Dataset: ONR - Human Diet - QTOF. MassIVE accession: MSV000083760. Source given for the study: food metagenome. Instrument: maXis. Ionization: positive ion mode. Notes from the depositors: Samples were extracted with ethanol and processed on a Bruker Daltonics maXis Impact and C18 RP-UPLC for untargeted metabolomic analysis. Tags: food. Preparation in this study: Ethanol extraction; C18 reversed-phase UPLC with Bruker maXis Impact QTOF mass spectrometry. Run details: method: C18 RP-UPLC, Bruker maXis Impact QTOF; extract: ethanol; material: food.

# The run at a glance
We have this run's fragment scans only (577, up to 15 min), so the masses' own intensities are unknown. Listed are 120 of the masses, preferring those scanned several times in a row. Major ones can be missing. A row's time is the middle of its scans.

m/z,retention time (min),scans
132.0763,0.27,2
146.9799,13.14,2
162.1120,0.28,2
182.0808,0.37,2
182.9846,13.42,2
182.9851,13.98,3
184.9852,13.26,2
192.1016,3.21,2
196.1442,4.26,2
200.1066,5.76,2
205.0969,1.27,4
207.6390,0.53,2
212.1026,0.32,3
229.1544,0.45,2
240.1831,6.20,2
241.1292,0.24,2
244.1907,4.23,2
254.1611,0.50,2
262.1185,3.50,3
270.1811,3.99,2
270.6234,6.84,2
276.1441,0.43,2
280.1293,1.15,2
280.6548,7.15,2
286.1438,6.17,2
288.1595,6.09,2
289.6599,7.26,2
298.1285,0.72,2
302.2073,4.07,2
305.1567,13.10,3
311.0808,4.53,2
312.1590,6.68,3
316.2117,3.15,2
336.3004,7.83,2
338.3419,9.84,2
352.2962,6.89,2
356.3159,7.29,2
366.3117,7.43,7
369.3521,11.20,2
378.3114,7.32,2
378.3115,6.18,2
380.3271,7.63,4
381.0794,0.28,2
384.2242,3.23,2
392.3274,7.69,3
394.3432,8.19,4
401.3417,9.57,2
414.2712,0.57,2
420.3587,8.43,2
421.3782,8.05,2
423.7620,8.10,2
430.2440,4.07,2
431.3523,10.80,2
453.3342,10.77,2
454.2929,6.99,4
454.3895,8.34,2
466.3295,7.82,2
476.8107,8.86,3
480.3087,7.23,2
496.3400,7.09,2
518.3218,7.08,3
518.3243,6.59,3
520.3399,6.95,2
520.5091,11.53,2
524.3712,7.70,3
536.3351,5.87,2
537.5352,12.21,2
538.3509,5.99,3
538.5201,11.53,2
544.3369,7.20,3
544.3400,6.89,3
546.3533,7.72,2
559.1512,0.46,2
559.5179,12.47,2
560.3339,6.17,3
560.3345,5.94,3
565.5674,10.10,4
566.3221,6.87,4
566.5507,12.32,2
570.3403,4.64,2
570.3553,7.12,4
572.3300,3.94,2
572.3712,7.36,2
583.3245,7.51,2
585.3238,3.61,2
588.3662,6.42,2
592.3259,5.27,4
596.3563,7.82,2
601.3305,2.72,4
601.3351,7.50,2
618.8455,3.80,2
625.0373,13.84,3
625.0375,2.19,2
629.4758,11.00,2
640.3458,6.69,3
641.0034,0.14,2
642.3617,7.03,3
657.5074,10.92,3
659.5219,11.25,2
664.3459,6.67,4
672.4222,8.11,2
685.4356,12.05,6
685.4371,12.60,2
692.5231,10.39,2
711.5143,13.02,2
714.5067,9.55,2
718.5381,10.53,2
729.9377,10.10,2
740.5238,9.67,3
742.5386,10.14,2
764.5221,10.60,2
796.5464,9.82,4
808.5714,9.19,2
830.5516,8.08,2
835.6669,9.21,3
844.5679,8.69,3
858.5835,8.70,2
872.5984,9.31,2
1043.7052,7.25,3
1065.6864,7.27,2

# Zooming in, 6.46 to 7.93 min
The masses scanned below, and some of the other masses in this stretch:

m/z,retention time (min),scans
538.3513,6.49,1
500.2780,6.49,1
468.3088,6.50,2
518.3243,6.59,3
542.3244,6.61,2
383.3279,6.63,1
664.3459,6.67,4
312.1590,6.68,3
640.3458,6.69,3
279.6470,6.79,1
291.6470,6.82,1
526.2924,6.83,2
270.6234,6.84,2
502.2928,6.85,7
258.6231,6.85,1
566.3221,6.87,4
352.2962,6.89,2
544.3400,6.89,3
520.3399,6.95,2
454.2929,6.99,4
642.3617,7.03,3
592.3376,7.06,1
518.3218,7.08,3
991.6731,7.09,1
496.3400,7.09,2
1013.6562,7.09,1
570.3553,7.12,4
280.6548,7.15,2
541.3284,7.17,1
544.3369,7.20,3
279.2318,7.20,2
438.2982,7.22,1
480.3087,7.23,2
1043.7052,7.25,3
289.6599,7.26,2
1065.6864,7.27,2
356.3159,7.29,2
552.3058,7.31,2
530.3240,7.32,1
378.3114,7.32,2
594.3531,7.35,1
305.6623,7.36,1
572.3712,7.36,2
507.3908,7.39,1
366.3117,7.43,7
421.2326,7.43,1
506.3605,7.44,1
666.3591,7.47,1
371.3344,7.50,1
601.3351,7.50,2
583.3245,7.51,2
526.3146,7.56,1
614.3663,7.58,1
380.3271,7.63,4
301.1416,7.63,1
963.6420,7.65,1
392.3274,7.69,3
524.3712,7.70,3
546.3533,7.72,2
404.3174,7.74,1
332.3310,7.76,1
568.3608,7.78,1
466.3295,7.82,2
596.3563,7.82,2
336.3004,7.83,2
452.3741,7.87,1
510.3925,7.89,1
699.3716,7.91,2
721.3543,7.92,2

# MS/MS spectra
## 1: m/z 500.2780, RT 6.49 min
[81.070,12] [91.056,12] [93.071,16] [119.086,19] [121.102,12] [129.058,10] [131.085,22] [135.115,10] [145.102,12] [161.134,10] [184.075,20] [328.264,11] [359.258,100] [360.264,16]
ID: Ion formula C25H43NO7P+; adduct and structure open. (p = 1.00).
Annotated peaks: 360.264 C19H39NO3P+; 359.258 C23H35O3+; 328.264 C22H34NO+; 145.102 C11H13+; 131.085 C10H11+; 121.102 C9H13+; 81.070 C6H9+

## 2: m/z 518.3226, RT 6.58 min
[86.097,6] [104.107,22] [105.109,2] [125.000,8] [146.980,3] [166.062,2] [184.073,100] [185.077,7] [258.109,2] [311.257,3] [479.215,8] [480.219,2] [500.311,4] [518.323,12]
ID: Likely formula C26H48NO7P ([M+H]+, ion C26H49NO7P+). (p = 0.88). Class: Glycerophospholipids.
Annotated peaks: 518.323 precursor; 125.000 C2H6O4P+; 104.107 C5H14NO+; 86.097 C5H12N+

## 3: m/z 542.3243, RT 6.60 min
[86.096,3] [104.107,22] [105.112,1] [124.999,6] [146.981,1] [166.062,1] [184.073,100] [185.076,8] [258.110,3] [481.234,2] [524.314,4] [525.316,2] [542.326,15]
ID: LPC 20:5, C28H48NO7P, [M+H]+; lysophosphatidylcholine by its class-specific fragments. Double-bond position and branching are not determined.
Annotated peaks: 542.326 precursor; 124.999 C2H6O4P+; 104.107 C5H14NO+

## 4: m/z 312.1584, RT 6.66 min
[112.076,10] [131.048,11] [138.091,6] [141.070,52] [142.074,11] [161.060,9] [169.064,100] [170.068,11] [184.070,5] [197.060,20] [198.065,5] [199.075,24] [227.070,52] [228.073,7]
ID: Ion formula C19H22NO3+; adduct and structure open. (p = 1.00).
Annotated peaks: 227.070 C14H11O3+ (C5H11N lost); 199.075 C13H11O2+; 197.060 C13H9O2+; 169.064 C12H9O+; 161.060 C10H9O2+; 141.070 C11H9+; 138.091 C8H12NO+; 131.048 C9H7O+; 112.076 C6H10NO+

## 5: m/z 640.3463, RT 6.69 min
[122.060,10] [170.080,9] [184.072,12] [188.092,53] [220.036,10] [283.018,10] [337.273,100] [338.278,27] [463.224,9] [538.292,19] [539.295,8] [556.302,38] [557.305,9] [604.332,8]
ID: Likely formula C29H54NO12P ([M+H]+, ion C29H55NO12P+). (p = 0.96).
Annotated peaks: 556.302 C28H47NO8P+; 538.292 C28H45NO7P+; 337.273 C21H37O3+; 220.036 C7H11NO5P+; 170.080 C8H12NO3+; 122.060 C7H8NO+
Structure candidates for C29H54NO12P [M+H]+, most likely first: CCCCCC=CCC=CCCCCCCCC(=O)OCC(O)COP(=O)(O)OCCNCC1(O)OCC(O)C(O)C1O: 0.44; CCCCCC=CCC=CCCCCCCCC(=O)OC(CO)COP(=O)(O)OCCNCC1(O)OCC(O)C(O)C1O: 0.27; Hexosyl LPE 18:2, CCCCCC=CCC=CCCCCCCCC(=O)OC(CO)COP(=O)(O)OCCNC1OC(CO)C(O)C(O)C1O: 0.06; not listed: 0.23

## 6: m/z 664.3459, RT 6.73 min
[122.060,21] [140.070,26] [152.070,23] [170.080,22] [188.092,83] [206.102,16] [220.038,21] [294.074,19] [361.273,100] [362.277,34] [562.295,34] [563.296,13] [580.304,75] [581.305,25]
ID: Likely formula C31H54NO12P ([M+H]+, ion C31H55NO12P+). (p = 0.81).
Annotated peaks: 580.304 C30H47NO8P+; 361.273 C23H37O3+; 294.074 C10H17NO7P+; 206.102 C8H16NO5+; 188.092 C8H14NO4+; 170.080 C8H12NO3+; 152.070 C8H10NO2+; 140.070 C7H10NO2+; 122.060 C7H8NO+
Structure candidates for C31H54NO12P [M+H]+, most likely first: CCCCCC=CCC=CCC=CCC=CCCCC(=O)OC(CO)COP(=O)(O)OCCNCC1(O)OCC(O)C(O)C1O (in silico): 0.13; CCCCCC=CCC=CCC=CCC=CCCCC(=O)OCC(O)COP(=O)(O)OCCNCC1(O)OCC(O)C(O)C1O (in silico): 0.06; not listed: 0.81

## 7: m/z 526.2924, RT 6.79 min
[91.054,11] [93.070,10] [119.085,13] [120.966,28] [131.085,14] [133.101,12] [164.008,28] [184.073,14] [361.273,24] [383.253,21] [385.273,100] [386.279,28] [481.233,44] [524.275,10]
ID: Ion formula C27H45NO7P+; adduct and structure open. (p = 1.00).
Annotated peaks: 481.233 C25H38O7P+ (C2H7N lost); 385.273 C25H37O3+; 361.273 C23H37O3+; 133.101 C10H13+; 131.085 C10H11+; 119.085 C9H11+; 93.070 C7H9+; 91.054 C7H7+

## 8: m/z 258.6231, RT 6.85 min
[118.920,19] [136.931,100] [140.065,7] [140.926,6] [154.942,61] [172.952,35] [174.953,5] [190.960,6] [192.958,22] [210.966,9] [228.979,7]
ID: Reads as inorganic or metal-containing ion. (p = 0.80)

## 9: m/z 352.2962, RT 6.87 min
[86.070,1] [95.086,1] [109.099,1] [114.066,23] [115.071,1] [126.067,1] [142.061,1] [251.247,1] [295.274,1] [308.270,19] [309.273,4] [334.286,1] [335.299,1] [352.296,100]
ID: Tentative composition C20H38N3O2+. (p = 0.74).
Annotated peaks: 352.296 precursor; 308.270 C18H34N3O+ (C2H4O lost); 126.067 C5H8N3O+; 114.066 C4H8N3O+; 95.086 C7H11+

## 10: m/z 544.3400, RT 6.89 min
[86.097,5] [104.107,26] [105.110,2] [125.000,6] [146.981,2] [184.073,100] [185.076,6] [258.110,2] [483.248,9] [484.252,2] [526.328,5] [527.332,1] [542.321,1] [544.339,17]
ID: LPC 20:4, C28H50NO7P, [M+H]+; lysophosphatidylcholine by its class-specific fragments.
Annotated peaks: 544.339 precursor; 526.328 C28H49NO6P+ (H2O lost); 125.000 C2H6O4P+; 104.107 C5H14NO+; 86.097 C5H12N+

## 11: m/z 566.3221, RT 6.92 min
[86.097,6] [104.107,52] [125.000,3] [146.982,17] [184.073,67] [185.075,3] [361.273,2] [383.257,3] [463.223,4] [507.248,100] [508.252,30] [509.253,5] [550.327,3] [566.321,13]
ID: Elutes with scan 10, and together they fit one molecule, C28H50NO7P, as [M+H]+ there and [M+Na]+ here. A weak lead: LPC 20:4, C28H50NO7P, [M+Na]+. (p = 0.58).
Annotated peaks: 566.321 precursor; 507.248 C25H41NaO7P+ (C3H9N lost); 146.982 C2H5NaO4P+; 104.107 C5H14NO+; 86.097 C5H12N+

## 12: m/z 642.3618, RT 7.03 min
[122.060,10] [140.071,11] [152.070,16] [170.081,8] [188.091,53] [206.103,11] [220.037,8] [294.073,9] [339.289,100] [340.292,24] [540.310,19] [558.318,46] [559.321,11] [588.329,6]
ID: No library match. No confident formula. Low-mass fragments fit 170.081 C8H12NO3+, 140.071 C7H10NO2+, 122.060 C7H8NO+.

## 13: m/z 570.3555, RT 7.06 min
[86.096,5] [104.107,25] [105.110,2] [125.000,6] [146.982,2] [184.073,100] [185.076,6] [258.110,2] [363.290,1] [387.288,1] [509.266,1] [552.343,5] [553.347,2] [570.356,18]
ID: Probably LPC 22:5, C30H52NO7P, as [M+H]+. (p = 0.89).
Annotated peaks: 570.356 precursor; 552.343 C30H51NO6P+ (H2O lost); 125.000 C2H6O4P+; 104.107 C5H14NO+; 86.096 C5H12N+

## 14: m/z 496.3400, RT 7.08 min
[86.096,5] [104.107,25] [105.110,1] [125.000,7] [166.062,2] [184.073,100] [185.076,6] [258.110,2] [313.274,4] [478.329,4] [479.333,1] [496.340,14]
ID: lysophosphatidylcholine; LPC 16:0; C24H50NO7P; [M+H]+.
Annotated peaks: 496.340 precursor; 478.329 C24H49NO6P+ (H2O lost); 313.274 C19H37O3+; 125.000 C2H6O4P+; 104.107 C5H14NO+; 86.096 C5H12N+

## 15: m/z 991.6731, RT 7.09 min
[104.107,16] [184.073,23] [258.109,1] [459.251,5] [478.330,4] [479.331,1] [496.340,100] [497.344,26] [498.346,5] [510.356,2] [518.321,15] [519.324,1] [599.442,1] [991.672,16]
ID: Elutes with scan 14, and the two masses fit one molecule, C24H50NO7P, as [M+H]+ there and [2M+H]+ here. That would make the ion C48H101N2O14P2+.
Annotated peaks: 991.672 precursor; 104.107 C5H14NO+

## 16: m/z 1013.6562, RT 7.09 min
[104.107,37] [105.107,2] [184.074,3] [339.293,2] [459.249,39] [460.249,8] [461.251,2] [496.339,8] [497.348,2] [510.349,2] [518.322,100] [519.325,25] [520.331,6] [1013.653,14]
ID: Appears at about the same time as scan 14, and the two masses fit one molecule, C24H50NO7P, as [M+H]+ there and [2M+Na]+ here. That would make the ion C48H100N2NaO14P2+.
Annotated peaks: 1013.653 precursor; 104.107 C5H14NO+

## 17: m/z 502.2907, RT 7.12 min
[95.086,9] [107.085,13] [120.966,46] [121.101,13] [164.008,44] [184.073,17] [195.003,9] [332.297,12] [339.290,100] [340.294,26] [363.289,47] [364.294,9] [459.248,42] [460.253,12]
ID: Ion formula C23H46NNaO7P+; adduct and structure open. (p = 1.00). Class: Glycerophospholipids.
Annotated peaks: 459.248 C21H41NaO7P+ (C2H5N lost); 339.290 C21H39O3+; 195.003 C3H9NaO6P+; 164.008 C2H8NNaO4P+; 121.101 C9H13+; 107.085 C8H11+; 95.086 C7H11+

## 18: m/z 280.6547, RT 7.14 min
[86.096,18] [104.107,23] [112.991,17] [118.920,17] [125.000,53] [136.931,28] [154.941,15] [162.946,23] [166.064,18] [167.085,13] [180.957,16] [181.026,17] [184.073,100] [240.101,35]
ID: Reads as inorganic or metal-containing ion. A better scan would help confirm this. (p = 0.77)

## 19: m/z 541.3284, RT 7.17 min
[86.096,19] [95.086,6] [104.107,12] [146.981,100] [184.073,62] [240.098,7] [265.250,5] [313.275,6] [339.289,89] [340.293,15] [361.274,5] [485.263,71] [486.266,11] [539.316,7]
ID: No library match. No confident formula. Low-mass fragments fit 104.107 C5H14NO+, 95.086 C7H11+, 86.096 C5H12N+.

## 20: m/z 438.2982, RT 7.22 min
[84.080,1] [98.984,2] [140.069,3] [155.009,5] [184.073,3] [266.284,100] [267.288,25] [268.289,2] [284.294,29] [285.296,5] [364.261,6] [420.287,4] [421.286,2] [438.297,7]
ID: C21H44NO6P, [M+H]+: LPE O-16:1 or an isomer (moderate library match). Double-bond position and branching are not determined.
Annotated peaks: 438.297 precursor; 420.287 C21H43NO5P+ (H2O lost); 364.261 C18H39NO4P+ (C3H6O2 lost); 284.294 C18H38NO+; 266.284 C18H36N+; 98.984 H4O4P+; 84.080 C5H10N+

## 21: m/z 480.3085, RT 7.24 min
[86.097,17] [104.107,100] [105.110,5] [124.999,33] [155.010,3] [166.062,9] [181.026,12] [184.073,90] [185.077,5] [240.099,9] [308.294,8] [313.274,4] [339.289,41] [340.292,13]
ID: Ion formula C23H47NO7P+; adduct and structure open. (p = 1.00).
Annotated peaks: 339.289 C21H39O3+; 313.274 C19H37O3+; 308.294 C20H38NO+; 240.099 C8H19NO5P+; 181.026 C5H10O5P+; 166.062 C5H13NO3P+; 124.999 C2H6O4P+; 104.107 C5H14NO+; 86.097 C5H12N+

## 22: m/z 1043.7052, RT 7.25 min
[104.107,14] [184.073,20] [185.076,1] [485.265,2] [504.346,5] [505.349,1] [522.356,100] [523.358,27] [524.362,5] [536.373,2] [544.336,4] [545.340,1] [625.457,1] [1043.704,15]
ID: Ion formula C52H105N2O14P2+; adduct and structure open. Some main peaks are unassigned, so the spectrum may be mixed.

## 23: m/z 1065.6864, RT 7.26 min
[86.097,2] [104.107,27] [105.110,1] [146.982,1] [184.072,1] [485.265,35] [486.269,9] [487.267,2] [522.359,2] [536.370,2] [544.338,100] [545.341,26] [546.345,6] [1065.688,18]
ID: Ion formula C52H104N2NaO14P2+; adduct and structure open. Some main peaks are unassigned, so the spectrum may be mixed.

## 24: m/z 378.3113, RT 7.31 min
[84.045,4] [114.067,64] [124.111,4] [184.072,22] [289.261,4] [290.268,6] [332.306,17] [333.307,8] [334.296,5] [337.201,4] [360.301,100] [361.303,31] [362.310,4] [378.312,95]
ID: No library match. No confident formula. Precursor loses H2O to 360.301, CH2O2 to 332.306.

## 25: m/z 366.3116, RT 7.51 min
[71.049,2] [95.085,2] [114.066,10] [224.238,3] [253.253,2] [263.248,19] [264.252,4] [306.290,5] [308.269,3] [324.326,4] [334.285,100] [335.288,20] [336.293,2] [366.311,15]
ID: Likely formula C21H39N3O2 ([M+H]+, ion C21H40N3O2+). (p = 0.70).
Annotated peaks: 366.311 precursor; 334.285 C20H36N3O+ (CH4O lost); 306.290 C19H36N3+ (C2H4O2 lost); 263.248 C17H31N2+; 114.066 C4H8N3O+

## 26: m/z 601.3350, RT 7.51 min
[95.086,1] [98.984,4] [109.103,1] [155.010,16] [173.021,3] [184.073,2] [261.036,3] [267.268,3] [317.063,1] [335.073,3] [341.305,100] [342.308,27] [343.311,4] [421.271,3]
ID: Probably LPI 18:0, C27H53O12P, as [M+H]+. (p = 0.78).
Annotated peaks: 341.305 C21H41O3+; 155.010 C3H8O5P+

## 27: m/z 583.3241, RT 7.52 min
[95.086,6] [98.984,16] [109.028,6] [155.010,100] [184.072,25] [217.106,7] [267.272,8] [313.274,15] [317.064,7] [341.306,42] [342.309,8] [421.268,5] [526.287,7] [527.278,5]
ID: Probably LPI 18:0, C27H53O12P, as [M+H-H2O]+. (p = 0.74).
Annotated peaks: 317.064 C9H18O10P+; 313.274 C19H37O3+; 217.106 C10H17O5+; 155.010 C3H8O5P+; 109.028 C6H5O2+; 98.984 H4O4P+; 95.086 C7H11+

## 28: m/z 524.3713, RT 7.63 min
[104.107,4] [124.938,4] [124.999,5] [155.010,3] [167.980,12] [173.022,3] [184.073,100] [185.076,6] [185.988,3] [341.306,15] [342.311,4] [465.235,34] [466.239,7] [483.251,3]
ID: lysophosphatidylcholine; LPC 18:0; C26H54NO7P; [M+H]+. The spectrum gives chain length, not branching or attachment site.
Annotated peaks: 341.306 C21H41O3+; 124.999 C2H6O4P+; 104.107 C5H14NO+

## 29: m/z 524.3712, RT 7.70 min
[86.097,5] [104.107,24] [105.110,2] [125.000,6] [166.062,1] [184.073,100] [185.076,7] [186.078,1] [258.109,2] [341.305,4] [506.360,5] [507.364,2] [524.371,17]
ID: [M+H]+ of LPC 18:0, C26H54NO7P (rule-based lipid annotation). Branching and the place of the chain on the backbone are not determined.
Annotated peaks: 524.371 precursor; 506.360 C26H53NO6P+ (H2O lost); 341.305 C21H41O3+; 125.000 C2H6O4P+; 104.107 C5H14NO+; 86.097 C5H12N+

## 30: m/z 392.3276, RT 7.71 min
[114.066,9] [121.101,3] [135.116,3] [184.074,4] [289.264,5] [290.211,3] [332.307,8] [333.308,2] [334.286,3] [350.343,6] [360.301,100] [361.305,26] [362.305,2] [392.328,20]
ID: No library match. Tentative formulas, best first: C23H42N3O2+ 0.22. Precursor loses CH4O to 360.301. Low-mass fragments fit 114.066 C4H8N3O+.

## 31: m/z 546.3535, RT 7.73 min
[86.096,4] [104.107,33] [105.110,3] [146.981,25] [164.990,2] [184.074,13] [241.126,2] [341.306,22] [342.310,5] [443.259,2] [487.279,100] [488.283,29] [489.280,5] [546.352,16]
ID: Elutes with scan 28, and the two masses fit one molecule, C26H54NO7P, as [M+H]+ there and [M+Na]+ here. [M+Na]+ of LPC 18:0, C26H54NO7P; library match, given at the level the spectrum supports.
Annotated peaks: 546.352 precursor; 487.279 C23H45NaO7P+ (C3H9N lost); 341.306 C24H39N+•; 146.981 C2H5NaO4P+; 104.107 C5H14NO+; 86.096 C5H12N+

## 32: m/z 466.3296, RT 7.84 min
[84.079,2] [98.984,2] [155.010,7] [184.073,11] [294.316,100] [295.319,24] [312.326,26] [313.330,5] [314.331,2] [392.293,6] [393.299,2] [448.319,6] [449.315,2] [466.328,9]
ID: Likely formula C23H48NO6P ([M+H]+, ion C23H49NO6P+). (p = 0.98).
Annotated peaks: 466.328 precursor; 448.319 C23H47NO5P+ (H2O lost); 392.293 C20H43NO4P+ (C3H6O2 lost); 312.326 C20H42NO+; 294.316 C20H40N+; 155.010 C3H8O5P+
Structure candidates for C23H48NO6P [M+H]+, most likely first: CCCCCCCCC=CCCCCCCCCNCCOP(=O)(O)OCC(O)CO (in silico): 0.09; not listed: 0.91

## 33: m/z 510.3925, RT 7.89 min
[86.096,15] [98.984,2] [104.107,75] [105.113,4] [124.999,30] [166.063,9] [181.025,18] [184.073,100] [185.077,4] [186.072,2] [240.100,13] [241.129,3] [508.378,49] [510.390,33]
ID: Likely formula C26H56NO6P ([M+H]+, ion C26H57NO6P+). (p = 0.98).
Annotated peaks: 510.390 precursor; 240.100 C8H19NO5P+; 181.025 C5H10O5P+; 166.063 C5H13NO3P+; 124.999 C2H6O4P+; 104.107 C5H14NO+; 86.096 C5H12N+

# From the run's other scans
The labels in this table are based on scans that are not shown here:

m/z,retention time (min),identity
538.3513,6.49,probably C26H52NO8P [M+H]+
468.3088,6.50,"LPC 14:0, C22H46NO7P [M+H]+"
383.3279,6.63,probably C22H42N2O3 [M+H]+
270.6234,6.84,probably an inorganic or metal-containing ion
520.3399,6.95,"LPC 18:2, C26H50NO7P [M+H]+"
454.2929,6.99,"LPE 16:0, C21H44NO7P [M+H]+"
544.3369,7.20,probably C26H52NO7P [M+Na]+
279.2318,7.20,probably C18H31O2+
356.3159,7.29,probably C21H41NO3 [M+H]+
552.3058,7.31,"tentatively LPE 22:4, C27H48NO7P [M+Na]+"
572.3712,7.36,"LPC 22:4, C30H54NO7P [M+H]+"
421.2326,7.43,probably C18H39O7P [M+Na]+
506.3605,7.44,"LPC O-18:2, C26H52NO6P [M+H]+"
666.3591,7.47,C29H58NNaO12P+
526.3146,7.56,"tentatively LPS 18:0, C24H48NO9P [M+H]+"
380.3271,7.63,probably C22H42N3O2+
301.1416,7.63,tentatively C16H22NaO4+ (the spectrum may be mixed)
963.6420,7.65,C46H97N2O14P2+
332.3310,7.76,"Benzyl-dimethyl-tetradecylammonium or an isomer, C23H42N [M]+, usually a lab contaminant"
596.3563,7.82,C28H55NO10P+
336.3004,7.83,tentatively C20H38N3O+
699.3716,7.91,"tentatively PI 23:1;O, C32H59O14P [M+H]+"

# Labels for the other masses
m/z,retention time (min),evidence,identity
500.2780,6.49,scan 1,C25H43NO7P+
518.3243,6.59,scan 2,probably C26H48NO7P [M+H]+
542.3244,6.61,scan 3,"LPC 20:5, C28H48NO7P [M+H]+"
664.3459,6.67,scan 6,probably C31H54NO12P [M+H]+
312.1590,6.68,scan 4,C19H22NO3+
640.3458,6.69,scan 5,probably C29H54NO12P [M+H]+
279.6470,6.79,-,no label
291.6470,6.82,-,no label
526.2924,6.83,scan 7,C27H45NO7P+
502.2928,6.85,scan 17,C23H46NNaO7P+
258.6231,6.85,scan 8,probably an inorganic or metal-containing ion
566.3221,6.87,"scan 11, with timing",probably [M+Na]+ of the molecule that gives 544.3400 (LPC 20:4)
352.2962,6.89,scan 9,tentatively C20H38N3O2+
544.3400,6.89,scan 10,"LPC 20:4, C28H50NO7P [M+H]+"
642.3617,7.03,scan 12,no label
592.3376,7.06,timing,probably [M+Na]+ of the molecule that gives 570.3553 (likely LPC 22:5)
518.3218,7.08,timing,probably [M+Na]+ of the molecule that gives 496.3400 (LPC 16:0)
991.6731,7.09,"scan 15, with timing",probably [2M+H]+ of the molecule that gives 496.3400 (LPC 16:0)
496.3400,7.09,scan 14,"LPC 16:0, C24H50NO7P [M+H]+"
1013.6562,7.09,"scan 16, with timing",probably [2M+Na]+ of the molecule that gives 496.3400 (LPC 16:0)
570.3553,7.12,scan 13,"likely LPC 22:5, C30H52NO7P [M+H]+"
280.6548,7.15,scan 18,probably an inorganic or metal-containing ion
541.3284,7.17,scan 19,no label
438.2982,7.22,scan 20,"tentatively LPE O-16:1 or an isomer, C21H44NO6P [M+H]+"
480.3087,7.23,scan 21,C23H47NO7P+
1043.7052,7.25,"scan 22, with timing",probably [2M+H]+ of the molecule that gives 544.3369 (C26H52NO7P)
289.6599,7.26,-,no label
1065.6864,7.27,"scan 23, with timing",probably [2M+Na]+ of the molecule that gives 544.3369 (C26H52NO7P)
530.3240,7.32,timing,probably [M+H]+ of the molecule that gives 552.3058 (tentatively LPE 22:4)
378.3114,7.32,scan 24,no label
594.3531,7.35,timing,probably [M+Na]+ of the molecule that gives 572.3712 (LPC 22:4)
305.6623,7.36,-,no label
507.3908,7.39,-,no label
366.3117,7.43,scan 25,probably C21H39N3O2 [M+H]+
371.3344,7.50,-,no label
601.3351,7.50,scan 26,"likely LPI 18:0, C27H53O12P [M+H]+"
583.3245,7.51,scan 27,"likely LPI 18:0, C27H53O12P [M+H-H2O]+"
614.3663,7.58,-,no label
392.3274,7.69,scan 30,no label
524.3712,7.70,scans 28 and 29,"LPC 18:0, C26H54NO7P [M+H]+"
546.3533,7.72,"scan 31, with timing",probably [M+Na]+ of the molecule that gives 524.3712 (LPC 18:0)
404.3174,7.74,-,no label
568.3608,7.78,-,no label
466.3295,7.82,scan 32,probably C23H48NO6P [M+H]+
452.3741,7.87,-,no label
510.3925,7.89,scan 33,probably C26H56NO6P [M+H]+
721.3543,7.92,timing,probably [M+Na]+ of the molecule that gives 699.3716 (tentatively PI 23:1;O)

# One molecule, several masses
- At 6.89 min, 2 masses probably come from one molecule, LPC 20:4 (C28H50NO7P): 544.3400 [M+H]+ and 566.3221 [M+Na]+.
- At 7.09 min, 4 masses probably come from one molecule, LPC 16:0 (C24H50NO7P): 496.3400 [M+H]+, 518.3218 [M+Na]+, 991.6731 [2M+H]+ and 1013.6562 [2M+Na]+.
- At 7.12 min, 2 masses probably come from one molecule, likely LPC 22:5 (C30H52NO7P): 570.3553 [M+H]+ and 592.3376 [M+Na]+.
- At 7.20 min, 3 masses probably come from one molecule, C26H52NO7P: 544.3369 [M+Na]+, 1043.7052 [2M+H]+ and 1065.6864 [2M+Na]+.
- At 7.31 min, 2 masses probably come from one molecule, tentatively LPE 22:4 (C27H48NO7P): 552.3058 [M+Na]+ and 530.3240 [M+H]+.
- At 7.36 min, 2 masses probably come from one molecule, LPC 22:4 (C30H54NO7P): 572.3712 [M+H]+ and 594.3531 [M+Na]+.
- At 7.70 min, 2 masses probably come from one molecule, LPC 18:0 (C26H54NO7P): 524.3712 [M+H]+ and 546.3533 [M+Na]+.
- At 7.91 min, 2 masses probably come from one molecule, tentatively PI 23:1;O (C32H59O14P): 699.3716 [M+H]+ and 721.3543 [M+Na]+.